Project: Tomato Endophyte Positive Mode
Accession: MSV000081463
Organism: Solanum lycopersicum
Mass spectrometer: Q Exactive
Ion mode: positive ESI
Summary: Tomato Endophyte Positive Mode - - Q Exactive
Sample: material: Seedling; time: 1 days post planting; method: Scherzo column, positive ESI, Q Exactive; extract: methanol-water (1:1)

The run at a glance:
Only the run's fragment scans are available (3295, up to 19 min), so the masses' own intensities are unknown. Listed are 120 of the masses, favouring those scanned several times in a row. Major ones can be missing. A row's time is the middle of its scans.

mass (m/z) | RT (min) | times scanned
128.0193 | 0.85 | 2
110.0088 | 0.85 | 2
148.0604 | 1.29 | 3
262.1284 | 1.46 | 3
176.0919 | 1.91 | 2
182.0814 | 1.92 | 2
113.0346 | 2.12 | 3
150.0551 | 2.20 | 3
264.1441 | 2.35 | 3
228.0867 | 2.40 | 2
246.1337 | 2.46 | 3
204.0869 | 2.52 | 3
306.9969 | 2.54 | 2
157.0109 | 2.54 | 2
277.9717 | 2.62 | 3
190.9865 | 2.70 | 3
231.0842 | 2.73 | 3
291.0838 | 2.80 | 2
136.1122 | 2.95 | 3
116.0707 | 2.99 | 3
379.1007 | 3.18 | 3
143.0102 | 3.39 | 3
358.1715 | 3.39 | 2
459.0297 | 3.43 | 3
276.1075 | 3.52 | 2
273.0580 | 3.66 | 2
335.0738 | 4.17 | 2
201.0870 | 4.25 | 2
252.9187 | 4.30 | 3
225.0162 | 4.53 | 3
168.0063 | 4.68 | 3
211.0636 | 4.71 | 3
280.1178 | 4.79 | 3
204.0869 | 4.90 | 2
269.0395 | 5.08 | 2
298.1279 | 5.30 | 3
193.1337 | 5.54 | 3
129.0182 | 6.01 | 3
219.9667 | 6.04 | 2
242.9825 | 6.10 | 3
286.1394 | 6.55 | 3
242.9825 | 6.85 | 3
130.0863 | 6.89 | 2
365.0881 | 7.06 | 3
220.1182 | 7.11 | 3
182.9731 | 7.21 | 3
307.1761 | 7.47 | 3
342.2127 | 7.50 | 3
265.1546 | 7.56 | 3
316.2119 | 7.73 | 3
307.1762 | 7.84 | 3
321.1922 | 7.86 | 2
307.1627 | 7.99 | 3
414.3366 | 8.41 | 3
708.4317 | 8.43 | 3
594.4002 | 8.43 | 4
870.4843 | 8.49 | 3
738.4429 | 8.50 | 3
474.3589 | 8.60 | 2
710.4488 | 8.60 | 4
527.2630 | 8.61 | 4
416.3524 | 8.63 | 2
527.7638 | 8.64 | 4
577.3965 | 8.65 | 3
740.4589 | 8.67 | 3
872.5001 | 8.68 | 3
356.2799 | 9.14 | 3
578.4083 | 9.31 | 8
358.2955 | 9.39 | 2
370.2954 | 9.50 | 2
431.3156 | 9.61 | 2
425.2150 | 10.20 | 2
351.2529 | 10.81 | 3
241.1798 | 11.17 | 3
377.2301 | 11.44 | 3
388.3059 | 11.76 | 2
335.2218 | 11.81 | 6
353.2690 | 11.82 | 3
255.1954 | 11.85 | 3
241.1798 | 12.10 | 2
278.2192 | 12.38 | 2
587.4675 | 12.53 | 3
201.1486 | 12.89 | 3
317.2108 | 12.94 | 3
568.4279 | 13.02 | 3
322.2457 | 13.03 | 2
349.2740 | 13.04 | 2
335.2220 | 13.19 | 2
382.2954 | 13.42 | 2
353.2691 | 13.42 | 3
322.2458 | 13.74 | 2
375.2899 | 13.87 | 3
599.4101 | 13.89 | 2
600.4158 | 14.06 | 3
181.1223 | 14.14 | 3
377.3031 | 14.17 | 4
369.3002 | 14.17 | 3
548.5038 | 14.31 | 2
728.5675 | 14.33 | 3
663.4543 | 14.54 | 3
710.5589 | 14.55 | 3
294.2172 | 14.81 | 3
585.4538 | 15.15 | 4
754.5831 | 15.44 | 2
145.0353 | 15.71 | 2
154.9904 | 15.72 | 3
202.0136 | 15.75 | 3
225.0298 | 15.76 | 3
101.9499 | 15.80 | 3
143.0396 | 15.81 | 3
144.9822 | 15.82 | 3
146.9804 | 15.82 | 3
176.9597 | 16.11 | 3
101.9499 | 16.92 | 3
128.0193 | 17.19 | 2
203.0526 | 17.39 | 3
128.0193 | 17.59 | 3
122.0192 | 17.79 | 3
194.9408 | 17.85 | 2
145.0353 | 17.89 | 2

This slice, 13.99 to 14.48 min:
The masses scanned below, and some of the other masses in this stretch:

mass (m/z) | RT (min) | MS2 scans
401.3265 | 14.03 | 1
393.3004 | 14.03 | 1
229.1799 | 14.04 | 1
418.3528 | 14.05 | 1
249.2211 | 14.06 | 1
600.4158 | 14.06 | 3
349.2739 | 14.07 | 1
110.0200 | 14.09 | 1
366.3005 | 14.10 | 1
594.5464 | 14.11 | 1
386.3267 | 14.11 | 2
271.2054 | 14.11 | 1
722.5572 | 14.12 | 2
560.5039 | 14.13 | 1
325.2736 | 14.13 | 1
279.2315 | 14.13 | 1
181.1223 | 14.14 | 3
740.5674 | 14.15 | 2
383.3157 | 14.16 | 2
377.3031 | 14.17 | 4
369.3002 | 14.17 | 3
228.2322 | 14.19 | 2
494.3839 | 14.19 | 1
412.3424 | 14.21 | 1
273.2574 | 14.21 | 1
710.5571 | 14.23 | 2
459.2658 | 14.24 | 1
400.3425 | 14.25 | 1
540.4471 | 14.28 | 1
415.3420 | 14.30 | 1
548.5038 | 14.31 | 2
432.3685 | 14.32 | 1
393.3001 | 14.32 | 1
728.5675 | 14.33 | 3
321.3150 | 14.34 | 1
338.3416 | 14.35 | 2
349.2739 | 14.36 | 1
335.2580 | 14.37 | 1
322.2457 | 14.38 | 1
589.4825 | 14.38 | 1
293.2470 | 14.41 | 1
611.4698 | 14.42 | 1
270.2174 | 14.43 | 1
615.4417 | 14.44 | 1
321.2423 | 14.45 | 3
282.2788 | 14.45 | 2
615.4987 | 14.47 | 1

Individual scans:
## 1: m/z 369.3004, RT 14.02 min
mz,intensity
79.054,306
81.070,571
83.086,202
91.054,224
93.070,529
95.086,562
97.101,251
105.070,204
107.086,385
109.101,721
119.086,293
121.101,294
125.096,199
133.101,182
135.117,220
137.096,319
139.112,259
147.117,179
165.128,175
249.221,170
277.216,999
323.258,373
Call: Composition C22H41O4+; not identified further. A better scan would help confirm this. (p = 0.90).
Peaks: 79.054 C6H7+ | 81.070 C6H9+ | 83.086 C6H11+ | 91.054 C7H7+ | 93.070 C7H9+ | 95.086 C7H11+ | 97.101 C7H13+ | 105.070 C8H9+ | 107.086 C8H11+ | 109.101 C8H13+ | 119.086 C9H11+ | 121.101 C9H13+ | 125.096 C8H13O+ | 133.101 C10H13+ | 135.117 C10H15+ | 137.096 C9H13O+ | 139.112 C9H15O+ | 147.117 C11H15+ | 165.128 C11H17O+ | 249.221 C17H29O+ loss of C5H12O3 | 323.258 C20H35O3+ loss of C2H6O

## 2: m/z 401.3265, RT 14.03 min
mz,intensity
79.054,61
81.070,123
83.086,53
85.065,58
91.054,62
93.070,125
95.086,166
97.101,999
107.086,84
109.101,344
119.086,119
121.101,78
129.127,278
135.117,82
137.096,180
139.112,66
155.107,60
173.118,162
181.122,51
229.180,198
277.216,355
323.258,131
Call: Tentative formulas, best first: C23H45O5+ 0.84. The first would be C23H44O5 as [M+H]+. Assuming C23H45O5+: assigned product ions: 323.258 C20H35O3+, 229.180 C13H25O3+, 181.122 C11H17O2+, 173.118 C9H17O3+, 155.107 C9H15O2+, 139.112 C9H15O+, 137.096 C9H13O+, 135.117 C10H15+, 129.127 C8H17O+, 121.101 C9H13+, 119.086 C9H11+, 109.101 C8H13+, 107.086 C8H11+, 97.101 C7H13+, 95.086 C7H11+, 93.070 C7H9+, 91.054 C7H7+, 85.065 C5H9O+, 83.086 C6H11+, 81.070 C6H9+, 79.054 C6H7+.

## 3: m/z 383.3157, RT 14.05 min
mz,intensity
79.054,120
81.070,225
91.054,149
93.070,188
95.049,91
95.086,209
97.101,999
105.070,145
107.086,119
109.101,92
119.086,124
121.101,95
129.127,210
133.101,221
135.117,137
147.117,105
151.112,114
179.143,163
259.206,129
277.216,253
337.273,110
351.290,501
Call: Ion formula probably C23H43O4+. (p = 0.53).
Peaks: 79.054 C6H7+ | 81.070 C6H9+ | 91.054 C7H7+ | 93.070 C7H9+ | 95.049 C6H7O+ | 95.086 C7H11+ | 97.101 C7H13+ | 105.070 C8H9+ | 107.086 C8H11+ | 109.101 C8H13+ | 119.086 C9H11+ | 121.101 C9H13+ | 129.127 C8H17O+ | 133.101 C10H13+ | 135.117 C10H15+ | 147.117 C11H15+ | 151.112 C10H15O+ | 179.143 C12H19O+ | 337.273 C21H37O3+ loss of C2H6O | 351.290 C22H39O3+ loss of CH4O

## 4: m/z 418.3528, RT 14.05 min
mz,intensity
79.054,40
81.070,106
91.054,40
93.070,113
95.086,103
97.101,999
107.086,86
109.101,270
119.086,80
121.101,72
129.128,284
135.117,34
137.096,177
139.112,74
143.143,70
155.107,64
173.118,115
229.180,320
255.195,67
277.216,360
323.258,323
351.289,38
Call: Ion formula probably C23H48NO5+. (p = 0.70).
Peaks: 81.070 C6H9+ | 93.070 C7H9+ | 95.086 C7H11+ | 97.101 C7H13+ | 107.086 C8H11+ | 109.101 C8H13+ | 119.086 C9H11+ | 121.101 C9H13+ | 129.128 C8H17O+ | 137.096 C9H13O+ | 139.112 C9H15O+ | 143.143 C9H19O+ | 155.107 C9H15O2+ | 173.118 C9H17O3+ | 229.180 C13H25O3+ loss of C10H23NO2 | 323.258 C20H35O3+

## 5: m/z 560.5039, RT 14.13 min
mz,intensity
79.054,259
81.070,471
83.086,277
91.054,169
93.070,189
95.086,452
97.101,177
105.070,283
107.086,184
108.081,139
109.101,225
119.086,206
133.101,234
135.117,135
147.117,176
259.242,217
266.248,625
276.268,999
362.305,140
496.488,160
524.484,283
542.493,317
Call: Likely the lipid Cer 36:4;O2 (C36H65NO3, [M+H]+). (p = 0.73).
Peaks: 79.054 C6H7+ | 81.070 C6H9+ | 83.086 C6H11+ | 91.054 C7H7+ | 93.070 C7H9+ | 95.086 C7H11+ | 97.101 C7H13+ | 105.070 C8H9+ | 107.086 C8H11+ | 108.081 C7H10N+ | 109.101 C8H13+ | 119.086 C9H11+ | 133.101 C10H13+ | 135.117 C10H15+ | 147.117 C11H15+ | 259.242 C19H31+ | 266.248 C17H32NO+ | 276.268 C19H34N+ | 362.305 C23H40NO2+ loss of C13H26O | 496.488 C35H62N+ loss of CH2O2 + H2O | 524.484 C36H62NO+ loss of 2 H2O | 542.493 C36H64NO2+ loss of H2O

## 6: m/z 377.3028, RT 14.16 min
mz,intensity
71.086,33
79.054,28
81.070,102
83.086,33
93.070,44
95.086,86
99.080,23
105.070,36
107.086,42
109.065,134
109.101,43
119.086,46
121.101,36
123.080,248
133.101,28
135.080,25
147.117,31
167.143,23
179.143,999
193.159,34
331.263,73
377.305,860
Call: Ion formula probably C24H41O3+. (p = 0.76).
Peaks: 81.070 C6H9+ | 93.070 C7H9+ | 95.086 C7H11+ | 107.086 C8H11+ | 109.065 C7H9O+ | 109.101 C8H13+ | 119.086 C9H11+ | 123.080 C8H11O+ | 179.143 C12H19O+ loss of C12H22O2 | 331.263 C22H35O2+ loss of C2H6O | 377.305 precursor

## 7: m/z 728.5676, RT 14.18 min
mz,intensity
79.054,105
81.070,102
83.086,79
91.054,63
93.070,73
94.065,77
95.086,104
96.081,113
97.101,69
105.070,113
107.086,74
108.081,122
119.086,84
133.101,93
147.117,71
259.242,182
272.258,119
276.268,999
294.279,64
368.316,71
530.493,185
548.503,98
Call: [M+H]+ of HexCer 35:2;O3, C41H77NO9. (p = 0.93).
Peaks: 79.054 C6H7+ | 81.070 C6H9+ | 83.086 C6H11+ | 91.054 C7H7+ | 93.070 C7H9+ | 94.065 C6H8N+ | 95.086 C7H11+ | 96.081 C6H10N+ | 97.101 C7H13+ | 105.070 C8H9+ | 107.086 C8H11+ | 108.081 C7H10N+ | 119.086 C9H11+ | 133.101 C10H13+ | 147.117 C11H15+ | 259.242 C19H31+ | 272.258 C16H34NO2+ | 276.268 C19H34N+ | 294.279 C19H36NO+ | 368.316 C22H42NO3+ | 530.493 C35H64NO2+ loss of C6H14O7 | 548.503 C35H66NO3+ loss of C6H12O6

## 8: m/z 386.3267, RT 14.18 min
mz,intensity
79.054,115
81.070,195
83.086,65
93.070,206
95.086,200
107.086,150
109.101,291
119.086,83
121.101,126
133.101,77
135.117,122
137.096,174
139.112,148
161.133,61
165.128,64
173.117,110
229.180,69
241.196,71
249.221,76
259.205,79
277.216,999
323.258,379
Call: Ion formula probably C22H44NO4+. Another ion of the same compound would help confirm this. (p = 0.63).
Peaks: 79.054 C6H7+ | 81.070 C6H9+ | 83.086 C6H11+ | 93.070 C7H9+ | 95.086 C7H11+ | 107.086 C8H11+ | 109.101 C8H13+ | 119.086 C9H11+ | 121.101 C9H13+ | 133.101 C10H13+ | 135.117 C10H15+ | 137.096 C9H13O+ | 139.112 C9H15O+ | 161.133 C12H17+ | 165.128 C11H17O+ | 173.117 C9H17O3+ | 229.180 C13H25O3+ loss of C9H19NO | 323.258 C20H35O3+

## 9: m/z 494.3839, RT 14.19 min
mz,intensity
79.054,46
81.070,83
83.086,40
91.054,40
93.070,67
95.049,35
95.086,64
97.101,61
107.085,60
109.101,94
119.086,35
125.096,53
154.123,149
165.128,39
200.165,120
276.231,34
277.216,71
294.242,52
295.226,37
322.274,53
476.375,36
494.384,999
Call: Ion formula probably C29H52NO5+. (p = 0.63).
Peaks: 79.054 C6H7+ | 81.070 C6H9+ | 83.086 C6H11+ | 91.054 C7H7+ | 93.070 C7H9+ | 95.049 C6H7O+ | 95.086 C7H11+ | 97.101 C7H13+ | 107.085 C8H11+ | 109.101 C8H13+ | 119.086 C9H11+ | 125.096 C8H13O+ | 154.123 C9H16NO+ | 165.128 C11H17O+ | 200.165 C11H22NO2+ | 276.231 C18H30NO+ | 277.216 C18H29O2+ | 294.242 C18H32NO2+ | 295.226 C18H31O3+ loss of C11H21NO2 | 322.274 C20H36NO2+ loss of C9H16O3 | 476.375 C29H50NO4+ loss of H2O | 494.384 precursor

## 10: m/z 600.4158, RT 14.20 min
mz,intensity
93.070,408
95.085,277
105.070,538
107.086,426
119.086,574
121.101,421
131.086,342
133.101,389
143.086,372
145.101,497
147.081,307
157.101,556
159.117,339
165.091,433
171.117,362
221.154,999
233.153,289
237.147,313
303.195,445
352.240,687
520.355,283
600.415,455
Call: Fragments with one fitting formula: 171.117 C13H15+, 159.117 C12H15+, 157.101 C12H13+, 145.101 C11H13+, 143.086 C11H11+, 133.101 C10H13+, 131.086 C10H11+, 121.101 C9H13+, 119.086 C9H11+, 107.086 C8H11+, 105.070 C8H9+, 95.085 C7H11+, 93.070 C7H9+.

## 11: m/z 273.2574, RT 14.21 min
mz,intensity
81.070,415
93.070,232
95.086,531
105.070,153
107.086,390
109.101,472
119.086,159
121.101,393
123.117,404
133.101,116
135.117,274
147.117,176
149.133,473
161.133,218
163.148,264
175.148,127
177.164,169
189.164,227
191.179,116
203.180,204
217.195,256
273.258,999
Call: Composition C20H33+; not identified further. (p = 1.00).
Peaks: 81.070 C6H9+ loss of C14H24 | 93.070 C7H9+ loss of C13H24 | 95.086 C7H11+ loss of C13H22 | 105.070 C8H9+ loss of C12H24 | 107.086 C8H11+ loss of C12H22 | 109.101 C8H13+ loss of C12H20 | 119.086 C9H11+ loss of C11H22 | 121.101 C9H13+ loss of C11H20 | 123.117 C9H15+ loss of C11H18 | 133.101 C10H13+ loss of C10H20 | 135.117 C10H15+ loss of C10H18 | 147.117 C11H15+ loss of C9H18 | 149.133 C11H17+ loss of C9H16 | 161.133 C12H17+ loss of C8H16 | 163.148 C12H19+ loss of C8H14 | 175.148 C13H19+ loss of C7H14 | 177.164 C13H21+ loss of C7H12 | 189.164 C14H21+ loss of C6H12 | 191.179 C14H23+ loss of C6H10 | 203.180 C15H23+ loss of C5H10 | 217.195 C16H25+ loss of C4H8 | 273.258 precursor

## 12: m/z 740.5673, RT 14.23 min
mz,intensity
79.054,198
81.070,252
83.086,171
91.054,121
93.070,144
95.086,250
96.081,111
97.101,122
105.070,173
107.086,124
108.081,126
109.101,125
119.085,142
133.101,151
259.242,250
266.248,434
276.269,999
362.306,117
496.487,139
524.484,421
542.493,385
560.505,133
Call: A weak lead: HexCer 36:3;O3, C42H77NO9, [M+H]+. (p = 0.92).
Peaks: 79.054 C6H7+ | 81.070 C6H9+ | 83.086 C6H11+ | 91.054 C7H7+ | 93.070 C7H9+ | 95.086 C7H11+ | 96.081 C6H10N+ | 97.101 C7H13+ | 105.070 C8H9+ | 107.086 C8H11+ | 108.081 C7H10N+ | 109.101 C8H13+ | 119.085 C9H11+ | 133.101 C10H13+ | 259.242 C19H31+ | 266.248 C17H32NO+ | 276.269 C19H34N+ | 362.306 C23H40NO2+ | 496.487 C35H62N+ | 542.493 C36H64NO2+ loss of C6H14O7 | 560.505 C36H66NO3+ loss of C6H12O6

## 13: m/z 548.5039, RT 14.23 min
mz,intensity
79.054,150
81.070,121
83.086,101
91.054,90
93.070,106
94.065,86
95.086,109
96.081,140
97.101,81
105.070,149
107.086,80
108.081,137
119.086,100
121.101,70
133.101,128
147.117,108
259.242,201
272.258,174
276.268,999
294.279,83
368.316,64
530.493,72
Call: Composition C35H66NO3+; not identified further. (p = 1.00).
Peaks: 79.054 C6H7+ | 81.070 C6H9+ | 83.086 C6H11+ | 91.054 C7H7+ | 93.070 C7H9+ | 94.065 C6H8N+ | 95.086 C7H11+ | 96.081 C6H10N+ | 97.101 C7H13+ | 105.070 C8H9+ | 107.086 C8H11+ | 108.081 C7H10N+ | 119.086 C9H11+ | 121.101 C9H13+ | 133.101 C10H13+ | 147.117 C11H15+ | 259.242 C19H31+ | 272.258 C16H34NO2+ | 276.268 C19H34N+ | 294.279 C19H36NO+ | 368.316 C22H42NO3+ loss of C13H24 | 530.493 C35H64NO2+ loss of H2O

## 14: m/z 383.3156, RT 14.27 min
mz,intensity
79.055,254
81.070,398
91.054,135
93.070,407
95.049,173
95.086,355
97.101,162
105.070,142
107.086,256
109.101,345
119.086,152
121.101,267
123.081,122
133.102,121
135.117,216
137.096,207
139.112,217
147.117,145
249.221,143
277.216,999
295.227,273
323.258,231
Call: Ion formula probably C23H43O4+. (p = 0.53).
Peaks: 79.055 C6H7+ | 81.070 C6H9+ | 91.054 C7H7+ | 93.070 C7H9+ | 95.049 C6H7O+ | 95.086 C7H11+ | 97.101 C7H13+ | 105.070 C8H9+ | 107.086 C8H11+ | 109.101 C8H13+ | 119.086 C9H11+ | 121.101 C9H13+ | 123.081 C8H11O+ | 133.102 C10H13+ | 135.117 C10H15+ | 137.096 C9H13O+ | 139.112 C9H15O+ | 147.117 C11H15+ | 249.221 C17H29O+ loss of C6H14O3 | 295.227 C18H31O3+ loss of C5H12O | 323.258 C20H35O3+ loss of C3H8O

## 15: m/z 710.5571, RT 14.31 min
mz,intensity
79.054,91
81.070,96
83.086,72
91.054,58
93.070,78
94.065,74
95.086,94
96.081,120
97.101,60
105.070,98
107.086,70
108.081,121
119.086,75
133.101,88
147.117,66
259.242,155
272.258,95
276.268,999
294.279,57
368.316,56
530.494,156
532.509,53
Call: Composition C41H76NO8+; not identified further. (p = 0.95).
Peaks: 79.054 C6H7+ | 81.070 C6H9+ | 83.086 C6H11+ | 91.054 C7H7+ | 93.070 C7H9+ | 94.065 C6H8N+ | 95.086 C7H11+ | 96.081 C6H10N+ | 97.101 C7H13+ | 105.070 C8H9+ | 107.086 C8H11+ | 108.081 C7H10N+ | 119.086 C9H11+ | 133.101 C10H13+ | 147.117 C11H15+ | 259.242 C19H31+ | 272.258 C16H34NO2+ | 276.268 C19H34N+ | 294.279 C19H36NO+ | 368.316 C22H42NO3+ | 530.494 C35H64NO2+ loss of C6H12O6 | 532.509 C35H66NO2+ loss of C6H10O6

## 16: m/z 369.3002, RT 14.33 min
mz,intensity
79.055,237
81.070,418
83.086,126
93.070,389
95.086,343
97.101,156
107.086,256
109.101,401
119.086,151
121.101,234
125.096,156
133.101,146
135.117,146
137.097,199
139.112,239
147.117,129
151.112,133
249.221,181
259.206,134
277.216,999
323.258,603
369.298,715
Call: Ion formula probably C22H41O4+. A better scan would help confirm this. (p = 0.73).
Peaks: 79.055 C6H7+ | 81.070 C6H9+ | 83.086 C6H11+ | 93.070 C7H9+ | 95.086 C7H11+ | 97.101 C7H13+ | 107.086 C8H11+ | 109.101 C8H13+ | 119.086 C9H11+ | 121.101 C9H13+ | 125.096 C8H13O+ | 133.101 C10H13+ | 135.117 C10H15+ | 137.097 C9H13O+ | 139.112 C9H15O+ | 147.117 C11H15+ | 151.112 C10H15O+ | 249.221 C17H29O+ loss of C5H12O3 | 323.258 C20H35O3+ loss of C2H6O | 369.298 precursor
Possible structures for C22H40O4 [M+H]+ (probability): diethyl (Z)-octadec-9-enedioate, CCOC(=O)CCCCCCCC=CCCCCCCCC(=O)OCC 0.22 | other 0.78

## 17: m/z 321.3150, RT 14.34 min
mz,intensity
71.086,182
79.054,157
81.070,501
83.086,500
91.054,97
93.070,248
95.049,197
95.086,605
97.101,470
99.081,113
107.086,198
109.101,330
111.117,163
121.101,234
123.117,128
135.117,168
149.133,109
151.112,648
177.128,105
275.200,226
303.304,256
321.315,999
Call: Composition C22H41O+; not identified further. (p = 0.97).
Peaks: 71.086 C5H11+ | 79.054 C6H7+ | 81.070 C6H9+ | 83.086 C6H11+ | 91.054 C7H7+ | 93.070 C7H9+ | 95.049 C6H7O+ | 95.086 C7H11+ | 97.101 C7H13+ | 99.081 C6H11O+ | 107.086 C8H11+ | 109.101 C8H13+ | 111.117 C8H15+ | 121.101 C9H13+ | 123.117 C9H15+ loss of C13H26O | 135.117 C10H15+ loss of C12H26O | 149.133 C11H17+ loss of C11H24O | 151.112 C10H15O+ loss of C12H26 | 303.304 C22H39+ loss of H2O | 321.315 precursor

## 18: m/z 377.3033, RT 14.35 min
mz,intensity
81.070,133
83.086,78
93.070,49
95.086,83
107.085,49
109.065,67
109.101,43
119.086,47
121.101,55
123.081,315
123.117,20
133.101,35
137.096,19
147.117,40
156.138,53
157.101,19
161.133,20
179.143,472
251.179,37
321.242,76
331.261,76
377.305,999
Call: Ion formula probably C24H41O3+. (p = 0.76).
Peaks: 81.070 C6H9+ | 83.086 C6H11+ | 93.070 C7H9+ | 95.086 C7H11+ | 107.085 C8H11+ | 109.065 C7H9O+ | 109.101 C8H13+ | 119.086 C9H11+ | 121.101 C9H13+ | 123.081 C8H11O+ | 123.117 C9H15+ | 133.101 C10H13+ | 137.096 C9H13O+ | 147.117 C11H15+ | 161.133 C12H17+ | 179.143 C12H19O+ loss of C12H22O2 | 321.242 C20H33O3+ loss of C4H8 | 377.305 precursor

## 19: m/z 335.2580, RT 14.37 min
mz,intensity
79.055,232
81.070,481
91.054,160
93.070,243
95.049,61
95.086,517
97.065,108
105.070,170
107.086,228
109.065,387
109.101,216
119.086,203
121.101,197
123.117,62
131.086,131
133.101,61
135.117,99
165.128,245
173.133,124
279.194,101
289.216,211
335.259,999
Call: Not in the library, but it fragments like FA 18:3 methyl ester offset by +42.0106 = +C2H2O. 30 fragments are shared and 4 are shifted. So [M+H]+ of C21H34O3. The formula is firmer than the structure.
Peaks: 79.055 C6H7+ | 81.070 C6H9+ | 91.054 C7H7+ | 93.070 C7H9+ | 95.049 C6H7O+ | 95.086 C7H11+ | 97.065 C6H9O+ | 105.070 C8H9+ | 107.086 C8H11+ | 109.065 C7H9O+ | 109.101 C8H13+ | 119.086 C9H11+ | 121.101 C9H13+ | 123.117 C9H15+ | 131.086 C10H11+ | 133.101 C10H13+ | 135.117 C10H15+ | 165.128 C11H17O+ loss of C10H18O2 | 173.133 C13H17+ loss of C8H18O3 | 335.259 precursor

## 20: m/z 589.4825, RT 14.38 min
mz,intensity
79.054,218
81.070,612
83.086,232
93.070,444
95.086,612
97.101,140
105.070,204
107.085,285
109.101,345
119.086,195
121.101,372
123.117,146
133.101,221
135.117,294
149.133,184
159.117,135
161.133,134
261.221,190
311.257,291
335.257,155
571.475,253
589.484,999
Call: Composition C37H65O5+; not identified further. (p = 0.95). Class: Glycerolipids.
Peaks: 79.054 C6H7+ | 81.070 C6H9+ | 83.086 C6H11+ | 93.070 C7H9+ | 95.086 C7H11+ | 97.101 C7H13+ | 105.070 C8H9+ | 107.085 C8H11+ | 109.101 C8H13+ | 119.086 C9H11+ | 121.101 C9H13+ | 123.117 C9H15+ | 133.101 C10H13+ | 135.117 C10H15+ | 149.133 C11H17+ | 159.117 C12H15+ | 161.133 C12H17+ | 261.221 C18H29O+ | 311.257 C19H35O3+ | 335.257 C21H35O3+ | 571.475 C37H63O4+ loss of H2O | 589.484 precursor

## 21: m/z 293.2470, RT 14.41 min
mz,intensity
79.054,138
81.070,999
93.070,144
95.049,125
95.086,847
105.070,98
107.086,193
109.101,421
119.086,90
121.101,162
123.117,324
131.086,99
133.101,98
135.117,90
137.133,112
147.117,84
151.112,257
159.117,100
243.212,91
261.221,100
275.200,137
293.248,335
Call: Likely formula C19H32O2 ([M+H]+, ion C19H33O2+). (p = 0.93).
Peaks: 79.054 C6H7+ | 81.070 C6H9+ | 93.070 C7H9+ | 95.049 C6H7O+ loss of C13H26O | 95.086 C7H11+ loss of C12H22O2 | 105.070 C8H9+ loss of C11H24O2 | 107.086 C8H11+ loss of C11H22O2 | 109.101 C8H13+ loss of C11H20O2 | 119.086 C9H11+ loss of C10H22O2 | 121.101 C9H13+ loss of C10H20O2 | 123.117 C9H15+ loss of C10H18O2 | 131.086 C10H11+ | 133.101 C10H13+ loss of C9H20O2 | 135.117 C10H15+ loss of C9H18O2 | 137.133 C10H17+ loss of C9H16O2 | 147.117 C11H15+ loss of C8H18O2 | 151.112 C10H15O+ loss of C9H18O | 159.117 C12H15+ | 243.212 C18H27+ | 261.221 C18H29O+ loss of CH4O | 293.248 precursor

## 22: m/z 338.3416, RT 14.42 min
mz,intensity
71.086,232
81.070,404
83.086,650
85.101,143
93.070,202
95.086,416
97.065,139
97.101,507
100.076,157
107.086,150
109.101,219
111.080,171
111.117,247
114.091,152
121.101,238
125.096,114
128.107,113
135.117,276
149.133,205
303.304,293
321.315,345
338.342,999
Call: Likely formula C22H43NO ([M+H]+, ion C22H44NO+). (p = 0.98).
Peaks: 71.086 C5H11+ | 81.070 C6H9+ | 83.086 C6H11+ | 85.101 C6H13+ | 93.070 C7H9+ | 95.086 C7H11+ | 97.065 C6H9O+ | 97.101 C7H13+ | 100.076 C5H10NO+ | 107.086 C8H11+ | 109.101 C8H13+ | 111.080 C7H11O+ | 111.117 C8H15+ | 114.091 C6H12NO+ | 121.101 C9H13+ | 125.096 C8H13O+ | 128.107 C7H14NO+ | 135.117 C10H15+ | 149.133 C11H17+ | 303.304 C22H39+ loss of H2O + NH3 | 321.315 C22H41O+ loss of NH3 | 338.342 precursor

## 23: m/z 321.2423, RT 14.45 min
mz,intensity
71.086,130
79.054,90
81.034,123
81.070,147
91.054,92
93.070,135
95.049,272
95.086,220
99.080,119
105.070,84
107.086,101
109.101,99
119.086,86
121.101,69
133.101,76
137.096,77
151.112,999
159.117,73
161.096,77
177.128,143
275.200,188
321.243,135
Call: Likely formula C20H32O3 ([M+H]+, ion C20H33O3+). (p = 0.90).
Peaks: 71.086 C5H11+ | 79.054 C6H7+ | 81.034 C5H5O+ | 81.070 C6H9+ | 91.054 C7H7+ | 93.070 C7H9+ | 95.049 C6H7O+ | 95.086 C7H11+ | 99.080 C6H11O+ | 105.070 C8H9+ | 107.086 C8H11+ | 109.101 C8H13+ | 119.086 C9H11+ | 121.101 C9H13+ | 133.101 C10H13+ loss of C10H20O3 | 137.096 C9H13O+ loss of C11H20O2 | 151.112 C10H15O+ loss of C10H18O2 | 159.117 C12H15+ loss of C8H18O3 | 161.096 C11H13O+ loss of C9H20O2 | 177.128 C12H17O+ loss of C8H16O2 | 275.200 C18H27O2+ loss of C2H6O | 321.243 precursor

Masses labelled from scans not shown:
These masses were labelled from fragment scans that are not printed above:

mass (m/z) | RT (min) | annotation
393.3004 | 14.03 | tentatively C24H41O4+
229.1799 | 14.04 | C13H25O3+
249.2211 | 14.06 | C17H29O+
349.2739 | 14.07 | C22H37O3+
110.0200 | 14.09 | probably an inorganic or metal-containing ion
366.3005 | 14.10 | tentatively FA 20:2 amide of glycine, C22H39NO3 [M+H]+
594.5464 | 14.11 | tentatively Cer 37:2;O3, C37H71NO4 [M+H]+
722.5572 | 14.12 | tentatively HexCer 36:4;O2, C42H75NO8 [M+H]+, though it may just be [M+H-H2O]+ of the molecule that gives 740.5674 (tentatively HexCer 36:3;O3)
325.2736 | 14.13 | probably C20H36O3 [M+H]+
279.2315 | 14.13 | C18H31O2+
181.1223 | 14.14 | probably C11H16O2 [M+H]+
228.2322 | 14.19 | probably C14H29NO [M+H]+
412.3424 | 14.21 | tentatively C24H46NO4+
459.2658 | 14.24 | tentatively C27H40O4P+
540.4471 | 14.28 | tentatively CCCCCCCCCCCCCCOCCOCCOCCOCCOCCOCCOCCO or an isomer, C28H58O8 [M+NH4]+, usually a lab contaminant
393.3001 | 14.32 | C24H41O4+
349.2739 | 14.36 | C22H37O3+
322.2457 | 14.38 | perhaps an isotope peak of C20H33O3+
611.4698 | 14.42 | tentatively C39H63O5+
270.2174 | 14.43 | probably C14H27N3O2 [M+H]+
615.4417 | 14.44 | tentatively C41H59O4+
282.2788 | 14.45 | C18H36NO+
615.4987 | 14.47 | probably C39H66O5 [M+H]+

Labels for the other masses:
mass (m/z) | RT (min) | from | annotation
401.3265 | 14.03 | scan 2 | unassigned
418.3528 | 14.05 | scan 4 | tentatively C23H48NO5+
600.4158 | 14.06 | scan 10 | unassigned
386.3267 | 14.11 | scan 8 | tentatively C22H44NO4+
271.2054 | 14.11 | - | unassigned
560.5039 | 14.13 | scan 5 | likely Cer 36:4;O2, C36H65NO3 [M+H]+
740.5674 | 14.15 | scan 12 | tentatively HexCer 36:3;O3, C42H77NO9 [M+H]+
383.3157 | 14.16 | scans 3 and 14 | tentatively C23H43O4+
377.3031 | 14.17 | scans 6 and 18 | tentatively C24H41O3+
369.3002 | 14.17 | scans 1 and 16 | probably C22H41O4+
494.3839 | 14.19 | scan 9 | tentatively C29H52NO5+
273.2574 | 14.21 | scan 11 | C20H33+
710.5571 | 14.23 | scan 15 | C41H76NO8+
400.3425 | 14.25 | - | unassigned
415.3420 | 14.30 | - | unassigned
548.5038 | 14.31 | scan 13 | C35H66NO3+
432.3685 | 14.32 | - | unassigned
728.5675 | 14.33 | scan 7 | HexCer 35:2;O3, C41H77NO9 [M+H]+
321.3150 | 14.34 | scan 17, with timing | probably [M+H-NH3]+ of the molecule that gives 338.3416 (C22H43NO)
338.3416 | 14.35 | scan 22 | probably C22H43NO [M+H]+
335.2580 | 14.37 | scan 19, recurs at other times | probably C21H34O3 [M+H]+ (perhaps background, or a peak's tail)
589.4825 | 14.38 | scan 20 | C37H65O5+
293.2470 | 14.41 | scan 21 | probably C19H32O2 [M+H]+
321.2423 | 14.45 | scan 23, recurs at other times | probably C20H32O3 [M+H]+ (perhaps background, or a peak's tail)

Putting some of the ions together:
- At 14.35 min, 2 masses probably come from one molecule, C22H43NO: 338.3416 [M+H]+ and 321.3150 [M+H-NH3]+.